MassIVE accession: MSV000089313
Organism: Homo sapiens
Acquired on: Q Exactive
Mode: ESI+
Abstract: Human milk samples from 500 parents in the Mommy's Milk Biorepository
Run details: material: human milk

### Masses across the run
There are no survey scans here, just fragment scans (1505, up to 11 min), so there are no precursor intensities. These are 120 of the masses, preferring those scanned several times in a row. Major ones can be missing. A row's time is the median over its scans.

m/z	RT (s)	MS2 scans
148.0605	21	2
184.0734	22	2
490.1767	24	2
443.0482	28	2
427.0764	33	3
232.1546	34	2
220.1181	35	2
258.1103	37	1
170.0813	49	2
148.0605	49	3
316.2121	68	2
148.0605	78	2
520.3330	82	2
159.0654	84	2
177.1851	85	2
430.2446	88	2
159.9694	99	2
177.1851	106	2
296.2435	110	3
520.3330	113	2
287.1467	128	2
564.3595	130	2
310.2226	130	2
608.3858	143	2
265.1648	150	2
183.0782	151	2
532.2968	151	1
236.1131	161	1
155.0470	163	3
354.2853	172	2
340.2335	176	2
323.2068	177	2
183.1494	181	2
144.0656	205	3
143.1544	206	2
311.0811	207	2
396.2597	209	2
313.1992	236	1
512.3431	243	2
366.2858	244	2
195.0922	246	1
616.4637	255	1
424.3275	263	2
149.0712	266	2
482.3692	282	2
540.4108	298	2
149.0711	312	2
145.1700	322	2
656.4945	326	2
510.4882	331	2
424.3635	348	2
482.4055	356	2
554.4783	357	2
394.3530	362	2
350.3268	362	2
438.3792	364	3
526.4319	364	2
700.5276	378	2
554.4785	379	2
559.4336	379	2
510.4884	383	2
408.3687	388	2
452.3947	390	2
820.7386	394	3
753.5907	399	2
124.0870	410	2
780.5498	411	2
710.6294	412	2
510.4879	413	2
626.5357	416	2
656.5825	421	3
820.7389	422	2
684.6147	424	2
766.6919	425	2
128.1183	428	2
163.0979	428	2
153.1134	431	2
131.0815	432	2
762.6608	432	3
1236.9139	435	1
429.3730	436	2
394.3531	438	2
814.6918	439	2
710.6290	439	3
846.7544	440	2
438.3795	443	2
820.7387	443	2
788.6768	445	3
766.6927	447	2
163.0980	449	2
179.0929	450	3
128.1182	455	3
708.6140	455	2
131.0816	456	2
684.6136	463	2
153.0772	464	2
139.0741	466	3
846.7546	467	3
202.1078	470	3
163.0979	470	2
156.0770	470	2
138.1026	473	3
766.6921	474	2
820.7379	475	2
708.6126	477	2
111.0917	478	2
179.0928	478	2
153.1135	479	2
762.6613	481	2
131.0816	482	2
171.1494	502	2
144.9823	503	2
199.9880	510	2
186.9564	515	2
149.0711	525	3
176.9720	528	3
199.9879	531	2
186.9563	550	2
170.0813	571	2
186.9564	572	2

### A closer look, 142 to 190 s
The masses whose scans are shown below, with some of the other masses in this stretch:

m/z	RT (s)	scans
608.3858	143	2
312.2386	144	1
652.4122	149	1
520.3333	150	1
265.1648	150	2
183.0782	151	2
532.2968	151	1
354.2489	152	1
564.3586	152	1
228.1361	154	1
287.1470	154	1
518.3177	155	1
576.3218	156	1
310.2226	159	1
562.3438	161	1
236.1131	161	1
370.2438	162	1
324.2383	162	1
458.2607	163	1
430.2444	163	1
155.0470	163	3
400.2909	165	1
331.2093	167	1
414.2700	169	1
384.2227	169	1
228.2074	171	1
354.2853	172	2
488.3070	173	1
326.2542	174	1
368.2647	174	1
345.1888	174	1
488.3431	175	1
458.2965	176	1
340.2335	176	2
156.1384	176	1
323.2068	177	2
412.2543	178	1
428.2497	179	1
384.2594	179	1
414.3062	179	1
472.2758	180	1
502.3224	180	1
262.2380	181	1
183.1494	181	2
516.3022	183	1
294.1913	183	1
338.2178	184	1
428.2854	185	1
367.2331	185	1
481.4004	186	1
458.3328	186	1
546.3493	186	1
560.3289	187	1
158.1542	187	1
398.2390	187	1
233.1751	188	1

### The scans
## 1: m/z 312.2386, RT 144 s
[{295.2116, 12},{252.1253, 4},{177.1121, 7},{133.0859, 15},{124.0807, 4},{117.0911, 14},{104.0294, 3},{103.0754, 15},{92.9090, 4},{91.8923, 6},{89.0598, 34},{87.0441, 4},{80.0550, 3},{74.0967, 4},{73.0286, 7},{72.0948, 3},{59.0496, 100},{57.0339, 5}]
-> C14H34NO6+; most likely C14H30O6 as [M+NH4]+. No structure assigned. (p = 0.89). Class: Organooxygen compounds.
Possible structures for C14H30O6 [M+NH4]+ (probability):
- 0.20 COCCOCCCOCCCOCCOCCOC (in silico)
- 0.80 other
Fragment ions:
- 57.0339 C3H5O+
- 59.0496 C3H7O+
- 73.0286 C3H5O2+
- 87.0441 C4H7O2+
- 89.0598 C4H9O2+
- 103.0754 C5H11O2+
- 117.0911 C6H13O2+
- 133.0859 C6H13O3+
- 295.2116 C14H31O6+

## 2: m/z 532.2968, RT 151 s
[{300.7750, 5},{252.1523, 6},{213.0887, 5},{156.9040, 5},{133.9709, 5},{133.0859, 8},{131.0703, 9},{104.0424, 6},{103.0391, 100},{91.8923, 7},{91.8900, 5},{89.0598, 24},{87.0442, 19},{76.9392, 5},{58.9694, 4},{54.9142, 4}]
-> Best ion formula, uncertain: C22H46NO13+. This spectrum alone may not be enough to confirm it. (p = 0.74).
Possible structures for C22H42O13 [M+NH4]+ (probability):
- 0.08 O=C(O)CCC(=O)OCCOCCOCCOCCOCCOCCOCCOCCOCCO (in silico)
- 0.06 O=C(O)CCOCCOCCOCCOCCOCCOCCOCCOCCOCCC(=O)O
- 0.86 other
Fragment ions:
- 87.0442 C4H7O2+
- 89.0598 C4H9O2+
- 103.0391 C4H7O3+
- 131.0703 C6H11O3+
- 133.0859 C6H13O3+

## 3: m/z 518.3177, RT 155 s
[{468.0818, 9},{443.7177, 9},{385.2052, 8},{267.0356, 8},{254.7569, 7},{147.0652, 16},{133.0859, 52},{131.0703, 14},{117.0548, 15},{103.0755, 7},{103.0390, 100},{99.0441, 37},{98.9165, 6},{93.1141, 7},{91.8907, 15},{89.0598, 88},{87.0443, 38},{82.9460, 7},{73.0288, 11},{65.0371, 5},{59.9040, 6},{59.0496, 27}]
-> Best ion formula, uncertain: C22H48NO12+. This spectrum alone may not be enough to confirm it. (p = 0.82).
Fragment ions:
- 59.0496 C3H7O+
- 73.0288 C3H5O2+
- 87.0443 C4H7O2+
- 89.0598 C4H9O2+
- 99.0441 C5H7O2+
- 103.0390 C4H7O3+
- 103.0755 C5H11O2+
- 117.0548 C5H9O3+
- 131.0703 C6H11O3+
- 133.0859 C6H13O3+
- 147.0652 C6H11O4+
- 267.0356 C8H11O10+

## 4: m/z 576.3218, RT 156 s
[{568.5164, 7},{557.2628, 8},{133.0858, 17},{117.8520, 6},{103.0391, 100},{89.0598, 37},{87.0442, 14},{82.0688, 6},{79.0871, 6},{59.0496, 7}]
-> C24H50NO14+; most likely C24H46O14 as [M+NH4]+. No structure assigned. (p = 0.81). Class: Carboxylic acids and derivatives.
Possible structures for C24H46O14 [M+NH4]+ (probability):
- 0.23 COC(=O)CCOCCOCCOCCOCCOCCOCCOCCOCCOCCOCC(=O)O
- 0.21 CC(=O)OCCOCCOCCOCCOCCOCCOCCOCCOCCOCCOCC(=O)O
- 0.14 O=CCOCCOCCOCCOCCOCCOCCOCCOCCOCCOCCOCC(=O)O
- 0.42 other
Fragment ions:
- 59.0496 C3H7O+
- 87.0442 C4H7O2+
- 89.0598 C4H9O2+
- 103.0391 C4H7O3+
- 133.0858 C6H13O3+

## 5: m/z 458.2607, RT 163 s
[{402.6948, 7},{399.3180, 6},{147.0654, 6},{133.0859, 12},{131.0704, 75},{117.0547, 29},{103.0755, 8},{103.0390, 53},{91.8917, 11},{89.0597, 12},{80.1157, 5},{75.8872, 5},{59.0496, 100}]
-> By mass alone: 147.0654 C6H11O4+, 133.0859 C6H13O3+, 131.0704 C6H11O3+, 117.0547 C5H9O3+, 103.0755 C5H11O2+, 103.0390 C4H7O3+, 89.0597 C4H9O2+, 59.0496 C3H7O+. Candidate ion formulas, none certain: C19H40NO11+ 0.39.

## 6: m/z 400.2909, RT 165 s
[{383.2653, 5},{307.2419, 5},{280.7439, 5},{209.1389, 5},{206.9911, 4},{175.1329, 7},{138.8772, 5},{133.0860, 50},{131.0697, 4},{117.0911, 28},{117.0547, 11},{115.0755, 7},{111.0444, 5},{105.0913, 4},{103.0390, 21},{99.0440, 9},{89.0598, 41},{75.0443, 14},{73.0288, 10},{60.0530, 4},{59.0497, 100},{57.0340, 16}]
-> C18H42NO8+; most likely C18H38O8 as [M+NH4]+. No structure assigned. (p = 0.85).
Possible structures for C18H38O8 [M+NH4]+ (probability):
- 0.17 CC(CO)OCC(C)OCC(C)OCC(C)OCCOCCOCCO (in silico)
- 0.83 other
Fragment ions:
- 57.0340 C3H5O+
- 59.0497 C3H7O+
- 73.0288 C3H5O2+
- 75.0443 C3H7O2+
- 89.0598 C4H9O2+
- 99.0440 C5H7O2+
- 103.0390 C4H7O3+
- 105.0913 C5H13O2+
- 111.0444 C6H7O2+
- 115.0755 C6H11O2+
- 117.0547 C5H9O3+
- 117.0911 C6H13O2+
- 131.0697 C6H11O3+
- 133.0860 C6H13O3+
- 175.1329 C9H19O3+
- 209.1389 C9H21O5+
- 383.2653 C18H39O8+

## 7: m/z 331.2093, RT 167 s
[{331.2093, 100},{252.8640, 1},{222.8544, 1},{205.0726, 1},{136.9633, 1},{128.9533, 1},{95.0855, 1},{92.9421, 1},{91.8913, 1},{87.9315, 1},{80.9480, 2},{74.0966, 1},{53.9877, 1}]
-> The ion is C15H32NaO6+. Another ion of the same compound would help confirm this.

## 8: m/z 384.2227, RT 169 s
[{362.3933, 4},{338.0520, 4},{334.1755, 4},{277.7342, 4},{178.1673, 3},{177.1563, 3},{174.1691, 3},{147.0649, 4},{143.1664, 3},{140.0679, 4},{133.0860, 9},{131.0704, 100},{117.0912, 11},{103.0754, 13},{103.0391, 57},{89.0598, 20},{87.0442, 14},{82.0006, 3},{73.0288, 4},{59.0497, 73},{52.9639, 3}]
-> C16H34NO9+; most likely C16H30O9 as [M+NH4]+. No structure assigned. (p = 0.92). Class: Carboxylic acids and derivatives.
Possible structures for C16H30O9 [M+NH4]+ (probability):
- 0.49 CCOC(=O)COCCOCCOCCOCCOCC(=O)OCC
- 0.12 CC(C)(C)OC(=O)COCCOCCOCCOCCOCC(=O)O
- 0.06 CC(C)(C)OOC(=O)COCCOCCOCC(=O)OOC(C)(C)C
- 0.33 other
Fragment ions:
- 59.0497 C3H7O+
- 87.0442 C4H7O2+
- 89.0598 C4H9O2+
- 103.0391 C4H7O3+
- 103.0754 C5H11O2+
- 117.0912 C6H13O2+
- 131.0704 C6H11O3+
- 133.0860 C6H13O3+
- 147.0649 C6H11O4+

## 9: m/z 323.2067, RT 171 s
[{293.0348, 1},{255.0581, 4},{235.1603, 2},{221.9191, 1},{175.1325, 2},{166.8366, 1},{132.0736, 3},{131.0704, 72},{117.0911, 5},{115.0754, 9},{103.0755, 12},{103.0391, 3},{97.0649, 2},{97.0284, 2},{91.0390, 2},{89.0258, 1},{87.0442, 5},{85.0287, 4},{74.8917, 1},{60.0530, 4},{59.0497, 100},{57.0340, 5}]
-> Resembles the [M+H]+ spectrum of PPG (5) (CC(O)COC(C)COC(C)COC(C)COC(C)CO, m/z 309.2272); the precursor differs by +O -H2. 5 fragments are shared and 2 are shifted. Formula C15H30O7, [M+H]+. Probably CH2 oxidized to a carbonyl; the site is not known. The link is tentative.
Fragment ions:
- 57.0340 C3H5O+
- 59.0497 C3H7O+
- 115.0754 C6H11O2+
- 117.0911 C6H13O2+
- 131.0704 C6H11O3+
- 175.1325 C9H19O3+

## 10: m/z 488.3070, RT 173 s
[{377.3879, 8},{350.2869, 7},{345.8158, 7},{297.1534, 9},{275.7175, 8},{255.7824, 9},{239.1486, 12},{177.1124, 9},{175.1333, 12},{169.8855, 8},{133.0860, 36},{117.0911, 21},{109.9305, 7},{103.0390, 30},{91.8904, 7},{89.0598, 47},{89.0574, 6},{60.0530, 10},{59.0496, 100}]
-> Candidate ion formulas, none certain: C21H46NO11+ 0.75. The first would be C21H42O11 as [M+NH4]+. Assuming C21H46NO11+: fragment formulas: 239.1486 C10H23O6+, 177.1124 C8H17O4+, 175.1333 C9H19O3+, 133.0860 C6H13O3+, 117.0911 C6H13O2+, 103.0390 C4H7O3+, 89.0598 C4H9O2+, 59.0496 C3H7O+.

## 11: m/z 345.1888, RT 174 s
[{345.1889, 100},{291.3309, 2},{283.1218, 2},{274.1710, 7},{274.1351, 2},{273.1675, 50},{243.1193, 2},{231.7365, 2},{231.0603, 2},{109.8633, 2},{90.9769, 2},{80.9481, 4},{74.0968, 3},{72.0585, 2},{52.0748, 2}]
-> Elutes with scan 9, and the two masses fit one molecule, C15H30O7, as [M+H]+ there and [M+Na]+ here. So this ion is probably C15H30NaO7+.
Fragment ions:
- 273.1675 C12H26NaO5+
- 345.1889 precursor

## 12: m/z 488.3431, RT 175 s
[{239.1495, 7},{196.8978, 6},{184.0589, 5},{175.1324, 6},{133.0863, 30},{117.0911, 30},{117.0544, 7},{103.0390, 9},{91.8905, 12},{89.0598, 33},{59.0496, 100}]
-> Best ion formula, uncertain: C22H50NO10+. This spectrum alone may not be enough to confirm it. (p = 0.56).
Possible structures for C22H46O10 [M+NH4]+ (probability):
- 0.19 CC(C)(C)OCCOCCOCCOCCOCCOCCOCCOCCOCCO
- 0.07 CCCCOCCOCCOCCOCCOCCOCCOCCOCCOCCO
- 0.04 CCC(C)OCCOCCOCCOCCOCCOCCOCCOCCOCCO
- 0.70 other
Fragment ions:
- 59.0496 C3H7O+
- 89.0598 C4H9O2+
- 103.0390 C4H7O3+
- 117.0544 C5H9O3+
- 117.0911 C6H13O2+
- 133.0863 C6H13O3+
- 175.1324 C9H19O3+
- 239.1495 C10H23O6+

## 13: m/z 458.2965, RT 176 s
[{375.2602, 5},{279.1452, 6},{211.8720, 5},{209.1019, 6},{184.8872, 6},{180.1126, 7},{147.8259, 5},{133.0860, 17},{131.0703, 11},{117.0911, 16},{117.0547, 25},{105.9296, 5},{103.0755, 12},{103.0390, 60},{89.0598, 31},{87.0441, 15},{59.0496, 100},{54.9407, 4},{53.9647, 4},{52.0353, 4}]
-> C20H44NO10+; most likely C20H40O10 as [M+NH4]+. No structure assigned. (p = 0.95). Class: Carboxylic acids and derivatives.
Possible structures for C20H40O10 [M+NH4]+ (probability):
- 0.18 COC(=O)COCCOCCOCCOCCOCCOCCOCCOC(C)C
- 0.03 CC(C)(C)OC(=O)COCCOCCOCCOCCOCCOCCOCCO
- 0.03 COCCOCCOCCOCCOCCOCCOCCOCC(=O)OC(C)C (in silico)
- 0.76 other
Fragment ions:
- 59.0496 C3H7O+
- 87.0441 C4H7O2+
- 89.0598 C4H9O2+
- 103.0390 C4H7O3+
- 103.0755 C5H11O2+
- 117.0547 C5H9O3+
- 117.0911 C6H13O2+
- 131.0703 C6H11O3+
- 133.0860 C6H13O3+
- 209.1019 C8H17O6+

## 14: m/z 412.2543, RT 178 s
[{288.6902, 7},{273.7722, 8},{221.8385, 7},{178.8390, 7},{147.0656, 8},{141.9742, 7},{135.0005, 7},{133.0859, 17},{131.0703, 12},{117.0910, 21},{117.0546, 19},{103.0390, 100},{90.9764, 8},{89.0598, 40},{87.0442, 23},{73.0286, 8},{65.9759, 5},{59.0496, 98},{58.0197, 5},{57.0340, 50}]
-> Best ion formula, uncertain: C18H38NO9+. This spectrum alone may not be enough to confirm it. (p = 0.59).
Fragment ions:
- 57.0340 C3H5O+
- 59.0496 C3H7O+
- 73.0286 C3H5O2+
- 87.0442 C4H7O2+
- 89.0598 C4H9O2+
- 103.0390 C4H7O3+
- 117.0546 C5H9O3+
- 117.0910 C6H13O2+
- 131.0703 C6H11O3+
- 133.0859 C6H13O3+
- 147.0656 C6H11O4+

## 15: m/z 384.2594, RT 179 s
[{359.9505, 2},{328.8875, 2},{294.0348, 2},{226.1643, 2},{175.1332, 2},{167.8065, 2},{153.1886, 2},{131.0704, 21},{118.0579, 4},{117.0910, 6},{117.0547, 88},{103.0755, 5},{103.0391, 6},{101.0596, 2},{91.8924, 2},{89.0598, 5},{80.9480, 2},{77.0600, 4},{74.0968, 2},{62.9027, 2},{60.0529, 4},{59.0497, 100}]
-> C17H38NO8+; most likely C17H34O8 as [M+NH4]+. No structure assigned. (p = 0.89).
Fragment ions:
- 59.0497 C3H7O+
- 77.0600 C3H9O2+
- 89.0598 C4H9O2+
- 103.0391 C4H7O3+
- 103.0755 C5H11O2+
- 117.0547 C5H9O3+
- 117.0910 C6H13O2+
- 131.0704 C6H11O3+

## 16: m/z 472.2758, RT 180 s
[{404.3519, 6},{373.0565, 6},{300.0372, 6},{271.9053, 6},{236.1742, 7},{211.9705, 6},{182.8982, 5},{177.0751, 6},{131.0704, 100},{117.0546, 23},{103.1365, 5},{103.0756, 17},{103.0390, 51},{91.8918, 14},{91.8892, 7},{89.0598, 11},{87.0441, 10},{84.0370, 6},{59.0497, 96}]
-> [M+NH4]+ of C20H38O11; best candidate, uncertain: CCOC(=O)COCCOCCOCCOCCOCCOCCOCC(=O)OCC. (p = 0.55). Class: Carboxylic acids and derivatives.
Possible structures for C20H38O11 [M+NH4]+ (probability):
- 0.55 CCOC(=O)COCCOCCOCCOCCOCCOCCOCC(=O)OCC
- 0.45 other
Fragment ions:
- 59.0497 C3H7O+
- 87.0441 C4H7O2+
- 89.0598 C4H9O2+
- 103.0390 C4H7O3+
- 103.0756 C5H11O2+
- 117.0546 C5H9O3+
- 131.0704 C6H11O3+
- 177.0751 C7H13O5+

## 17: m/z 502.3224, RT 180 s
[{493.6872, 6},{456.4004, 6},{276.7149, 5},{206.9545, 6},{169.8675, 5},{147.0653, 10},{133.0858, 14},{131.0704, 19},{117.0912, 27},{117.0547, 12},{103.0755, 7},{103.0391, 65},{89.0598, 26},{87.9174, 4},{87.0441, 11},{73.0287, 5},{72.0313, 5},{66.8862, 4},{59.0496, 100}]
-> C22H48NO11+; most likely C22H44O11 as [M+NH4]+. No structure assigned. (p = 0.95). Class: Carboxylic acids and derivatives.
Possible structures for C22H44O11 [M+NH4]+ (probability):
- 0.17 CC(C)(C)OC(=O)COCCOCCOCCOCCOCCOCCOCCOCCO
- 0.04 COCCOCCOCCOCCOCCOCCOCCOCCOCC(=O)OC(C)C (in silico)
- 0.79 other
Fragment ions:
- 59.0496 C3H7O+
- 73.0287 C3H5O2+
- 87.0441 C4H7O2+
- 89.0598 C4H9O2+
- 103.0391 C4H7O3+
- 103.0755 C5H11O2+
- 117.0547 C5H9O3+
- 117.0912 C6H13O2+
- 131.0704 C6H11O3+
- 133.0858 C6H13O3+
- 147.0653 C6H11O4+

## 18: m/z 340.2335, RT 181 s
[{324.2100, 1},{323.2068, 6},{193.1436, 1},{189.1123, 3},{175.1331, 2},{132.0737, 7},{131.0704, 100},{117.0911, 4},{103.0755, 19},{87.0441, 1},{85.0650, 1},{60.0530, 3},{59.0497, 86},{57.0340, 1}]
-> Appears at about the same time as scan 9, and the two masses fit one molecule, C15H30O7, as [M+H]+ there and [M+NH4]+ here. That would make the ion C15H34NO7+.
Possible structures for C15H30O7 [M+NH4]+ (probability):
- 0.17 CC(O)COC(C)COC(C)COC(C)COC(C)C(=O)O (in silico)
- 0.83 other
Fragment ions:
- 59.0497 C3H7O+
- 103.0755 C5H11O2+
- 117.0911 C6H13O2+
- 131.0704 C6H11O3+
- 323.2068 C15H31O7+

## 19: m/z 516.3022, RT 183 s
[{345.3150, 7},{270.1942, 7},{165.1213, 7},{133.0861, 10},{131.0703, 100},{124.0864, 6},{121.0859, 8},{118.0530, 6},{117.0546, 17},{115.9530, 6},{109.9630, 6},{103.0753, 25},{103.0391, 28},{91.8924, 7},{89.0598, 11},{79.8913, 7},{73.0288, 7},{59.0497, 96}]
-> By mass alone: 133.0861 C6H13O3+, 131.0703 C6H11O3+, 121.0859 C5H13O3+, 117.0546 C5H9O3+, 103.0753 C5H11O2+, 103.0391 C4H7O3+, 89.0598 C4H9O2+, 73.0288 C3H5O2+, 59.0497 C3H7O+.

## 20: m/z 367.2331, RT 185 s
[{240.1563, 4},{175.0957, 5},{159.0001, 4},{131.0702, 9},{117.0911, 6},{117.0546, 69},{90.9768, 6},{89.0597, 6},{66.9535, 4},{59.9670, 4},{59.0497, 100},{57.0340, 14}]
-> Best ion formula, uncertain: C17H35O8+. (p = 0.51).
Fragment ions:
- 57.0340 C3H5O+
- 59.0497 C3H7O+
- 89.0597 C4H9O2+
- 117.0546 C5H9O3+
- 117.0911 C6H13O2+
- 131.0702 C6H11O3+
- 175.0957 C8H15O4+

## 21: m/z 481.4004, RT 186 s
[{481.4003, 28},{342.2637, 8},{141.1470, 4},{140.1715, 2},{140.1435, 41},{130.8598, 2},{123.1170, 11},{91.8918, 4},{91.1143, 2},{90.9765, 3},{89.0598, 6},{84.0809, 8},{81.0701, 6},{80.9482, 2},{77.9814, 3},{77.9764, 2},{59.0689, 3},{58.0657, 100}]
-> Bis(2,2,6,6-tetramethyl-4-piperidyl)sebacate, C28H52N2O4, [M+H]+, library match (level 2). SMILES CC1(C)CC(OC(=O)CCCCCCCCC(=O)OC2CC(C)(C)NC(C)(C)C2)CC(C)(C)N1. Belongs to Lipids and lipid-like molecules / Fatty Acyls.
Fragment ions:
- 58.0657 C3H8N+
- 81.0701 C6H9+
- 84.0809 C5H10N+ tetrahydropyridinium (piperidine type)
- 123.1170 C9H15+
- 140.1435 C9H18N+
- 342.2637 C19H36NO4+
- 481.4003 precursor

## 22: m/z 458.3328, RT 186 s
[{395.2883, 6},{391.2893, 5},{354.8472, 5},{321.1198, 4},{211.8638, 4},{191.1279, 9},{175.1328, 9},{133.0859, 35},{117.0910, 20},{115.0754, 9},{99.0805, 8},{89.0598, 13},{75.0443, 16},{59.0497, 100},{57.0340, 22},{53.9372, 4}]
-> C21H48NO9+; most likely C21H44O9 as [M+NH4]+. No structure assigned. (p = 0.95). Class: Organooxygen compounds.
Possible structures for C21H44O9 [M+NH4]+ (probability):
- 0.16 CC(CO)OCC(C)OCC(C)OCC(C)OCC(C)OCCOCCOCCO (in silico)
- 0.06 CC(CO)OCC(C)OCC(C)OCC(C)OCC(C)OCC(C)OCC(O)CO
- 0.78 other
Fragment ions:
- 57.0340 C3H5O+
- 59.0497 C3H7O+
- 75.0443 C3H7O2+
- 89.0598 C4H9O2+
- 99.0805 C6H11O+
- 115.0754 C6H11O2+
- 117.0910 C6H13O2+
- 133.0859 C6H13O3+
- 175.1328 C9H19O3+
- 191.1279 C9H19O4+

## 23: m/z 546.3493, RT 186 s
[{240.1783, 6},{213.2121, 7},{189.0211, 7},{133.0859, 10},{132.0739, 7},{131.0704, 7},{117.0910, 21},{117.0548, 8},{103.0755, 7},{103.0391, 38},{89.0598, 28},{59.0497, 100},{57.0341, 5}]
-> C24H52NO12+; most likely C24H48O12 as [M+NH4]+. No structure assigned. (p = 0.88).
Possible structures for C24H48O12 [M+NH4]+ (probability):
- 0.16 CC(C)(C)OC(=O)COCCOCCOCCOCCOCCOCCOCCOCCOCCO
- 0.05 COCCOCCOCCOCCOCCOCCOCCOCCOCCOCC(=O)OC(C)C (in silico)
- 0.79 other
Fragment ions:
- 57.0341 C3H5O+
- 59.0497 C3H7O+
- 89.0598 C4H9O2+
- 103.0391 C4H7O3+
- 103.0755 C5H11O2+
- 117.0548 C5H9O3+
- 117.0910 C6H13O2+
- 131.0704 C6H11O3+
- 133.0859 C6H13O3+

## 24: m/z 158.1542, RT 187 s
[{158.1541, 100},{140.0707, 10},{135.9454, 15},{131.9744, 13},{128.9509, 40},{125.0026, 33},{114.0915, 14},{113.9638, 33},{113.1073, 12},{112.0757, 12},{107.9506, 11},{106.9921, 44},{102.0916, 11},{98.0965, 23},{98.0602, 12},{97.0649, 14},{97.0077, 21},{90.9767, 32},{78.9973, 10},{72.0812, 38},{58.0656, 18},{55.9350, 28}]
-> Best ion formula, uncertain: C9H20NO+. Some main peaks are unassigned, so the spectrum may be mixed.

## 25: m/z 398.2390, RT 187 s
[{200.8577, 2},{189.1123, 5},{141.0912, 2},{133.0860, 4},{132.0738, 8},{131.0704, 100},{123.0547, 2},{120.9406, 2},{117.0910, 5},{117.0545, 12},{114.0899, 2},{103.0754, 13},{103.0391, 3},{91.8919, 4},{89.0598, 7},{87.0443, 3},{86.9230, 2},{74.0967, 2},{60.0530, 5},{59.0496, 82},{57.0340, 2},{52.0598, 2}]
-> C17H36NO9+; most likely C17H32O9 as [M+NH4]+. No structure assigned. (p = 0.94).
Fragment ions:
- 59.0496 C3H7O+
- 89.0598 C4H9O2+
- 103.0754 C5H11O2+
- 117.0545 C5H9O3+
- 117.0910 C6H13O2+
- 131.0704 C6H11O3+
- 189.1123 C9H17O4+

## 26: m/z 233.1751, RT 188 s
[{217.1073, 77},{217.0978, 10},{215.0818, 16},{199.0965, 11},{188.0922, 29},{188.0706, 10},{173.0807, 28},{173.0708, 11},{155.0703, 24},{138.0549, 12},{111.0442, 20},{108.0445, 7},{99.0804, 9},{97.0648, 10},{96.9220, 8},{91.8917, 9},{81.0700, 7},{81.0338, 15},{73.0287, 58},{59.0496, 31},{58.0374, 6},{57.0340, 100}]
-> The ion is C12H25O4+. (p = 0.93).
Fragment ions:
- 57.0340 C3H5O+
- 59.0496 C3H7O+
- 73.0287 C3H5O2+
- 81.0338 C5H5O+
- 81.0700 C6H9+
- 97.0648 C6H9O+
- 99.0804 C6H11O+
- 111.0442 C6H7O2+

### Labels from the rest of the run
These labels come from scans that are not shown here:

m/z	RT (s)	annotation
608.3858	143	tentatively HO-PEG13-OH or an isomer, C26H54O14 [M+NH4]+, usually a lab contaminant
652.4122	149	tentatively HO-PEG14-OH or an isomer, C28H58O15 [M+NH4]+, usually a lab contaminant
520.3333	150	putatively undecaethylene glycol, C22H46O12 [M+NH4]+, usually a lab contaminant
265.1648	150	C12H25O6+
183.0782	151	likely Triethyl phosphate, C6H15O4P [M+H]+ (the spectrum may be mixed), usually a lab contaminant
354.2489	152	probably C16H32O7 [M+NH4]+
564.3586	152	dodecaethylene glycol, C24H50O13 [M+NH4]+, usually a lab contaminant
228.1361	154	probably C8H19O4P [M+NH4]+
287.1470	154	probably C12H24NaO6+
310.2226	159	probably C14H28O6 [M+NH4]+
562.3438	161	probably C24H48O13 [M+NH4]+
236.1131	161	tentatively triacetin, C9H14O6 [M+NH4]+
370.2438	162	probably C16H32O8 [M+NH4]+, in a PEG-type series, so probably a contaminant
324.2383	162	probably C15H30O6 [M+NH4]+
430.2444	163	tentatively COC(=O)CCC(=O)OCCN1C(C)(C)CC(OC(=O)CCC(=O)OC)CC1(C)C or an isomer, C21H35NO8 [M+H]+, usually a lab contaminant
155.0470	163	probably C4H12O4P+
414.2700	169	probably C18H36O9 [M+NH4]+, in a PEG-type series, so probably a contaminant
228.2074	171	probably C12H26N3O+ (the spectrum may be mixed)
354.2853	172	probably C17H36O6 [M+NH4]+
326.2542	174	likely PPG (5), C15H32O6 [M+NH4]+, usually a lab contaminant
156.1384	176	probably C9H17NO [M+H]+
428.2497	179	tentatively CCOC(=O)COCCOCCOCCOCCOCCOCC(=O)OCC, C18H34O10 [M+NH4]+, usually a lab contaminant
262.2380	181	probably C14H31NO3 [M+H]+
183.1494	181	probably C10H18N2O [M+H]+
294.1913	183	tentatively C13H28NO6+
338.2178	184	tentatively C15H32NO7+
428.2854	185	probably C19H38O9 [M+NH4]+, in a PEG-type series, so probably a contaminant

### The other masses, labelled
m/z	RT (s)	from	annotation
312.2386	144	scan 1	probably C14H30O6 [M+NH4]+
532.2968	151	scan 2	tentatively C22H46NO13+
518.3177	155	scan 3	tentatively C22H48NO12+
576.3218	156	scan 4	probably C24H46O14 [M+NH4]+
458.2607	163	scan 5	unknown
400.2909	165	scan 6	probably C18H38O8 [M+NH4]+
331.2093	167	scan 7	probably C15H32NaO6+
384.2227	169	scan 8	probably C16H30O9 [M+NH4]+, in a PEG-type series, so probably a contaminant
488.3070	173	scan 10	unknown
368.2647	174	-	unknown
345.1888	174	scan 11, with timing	probably [M+Na]+ of the molecule that gives 323.2068 (C15H30O7)
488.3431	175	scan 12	tentatively C22H50NO10+
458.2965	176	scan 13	probably C20H40O10 [M+NH4]+, in a PEG-type series, so probably a contaminant
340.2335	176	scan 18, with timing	probably [M+NH4]+ of the molecule that gives 323.2068 (C15H30O7)
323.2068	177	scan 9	probably C15H30O7 [M+H]+
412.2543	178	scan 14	tentatively C18H38NO9+
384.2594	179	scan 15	probably C17H34O8 [M+NH4]+, in a PEG-type series, so probably a contaminant
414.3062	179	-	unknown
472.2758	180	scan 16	tentatively CCOC(=O)COCCOCCOCCOCCOCCOCCOCC(=O)OCC, C20H38O11 [M+NH4]+, usually a lab contaminant
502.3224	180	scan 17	probably C22H44O11 [M+NH4]+, in a PEG-type series, so probably a contaminant
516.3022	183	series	likely an ethoxylated polymer, one of a series with steps of C2H4O
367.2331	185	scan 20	tentatively C17H35O8+
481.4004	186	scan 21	putatively Bis(2,2,6,6-tetramethyl-4-piperidyl)sebacate, C28H52N2O4 [M+H]+, usually a lab contaminant
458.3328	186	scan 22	probably C21H44O9 [M+NH4]+
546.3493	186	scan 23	probably C24H48O12 [M+NH4]+, in a PEG-type series, so probably a contaminant
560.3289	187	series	likely an ethoxylated polymer, one of a series with steps of C2H4O
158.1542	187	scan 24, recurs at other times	tentatively C9H20NO+ (the spectrum may be mixed) (perhaps background, or a peak's tail)
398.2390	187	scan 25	probably C17H32O9 [M+NH4]+, in a PEG-type series, so probably a contaminant
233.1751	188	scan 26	C12H25O4+

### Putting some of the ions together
- At 177 s, 3 masses probably come from one molecule, C15H30O7: 323.2068 [M+H]+, 345.1888 [M+Na]+ and 340.2335 [M+NH4]+.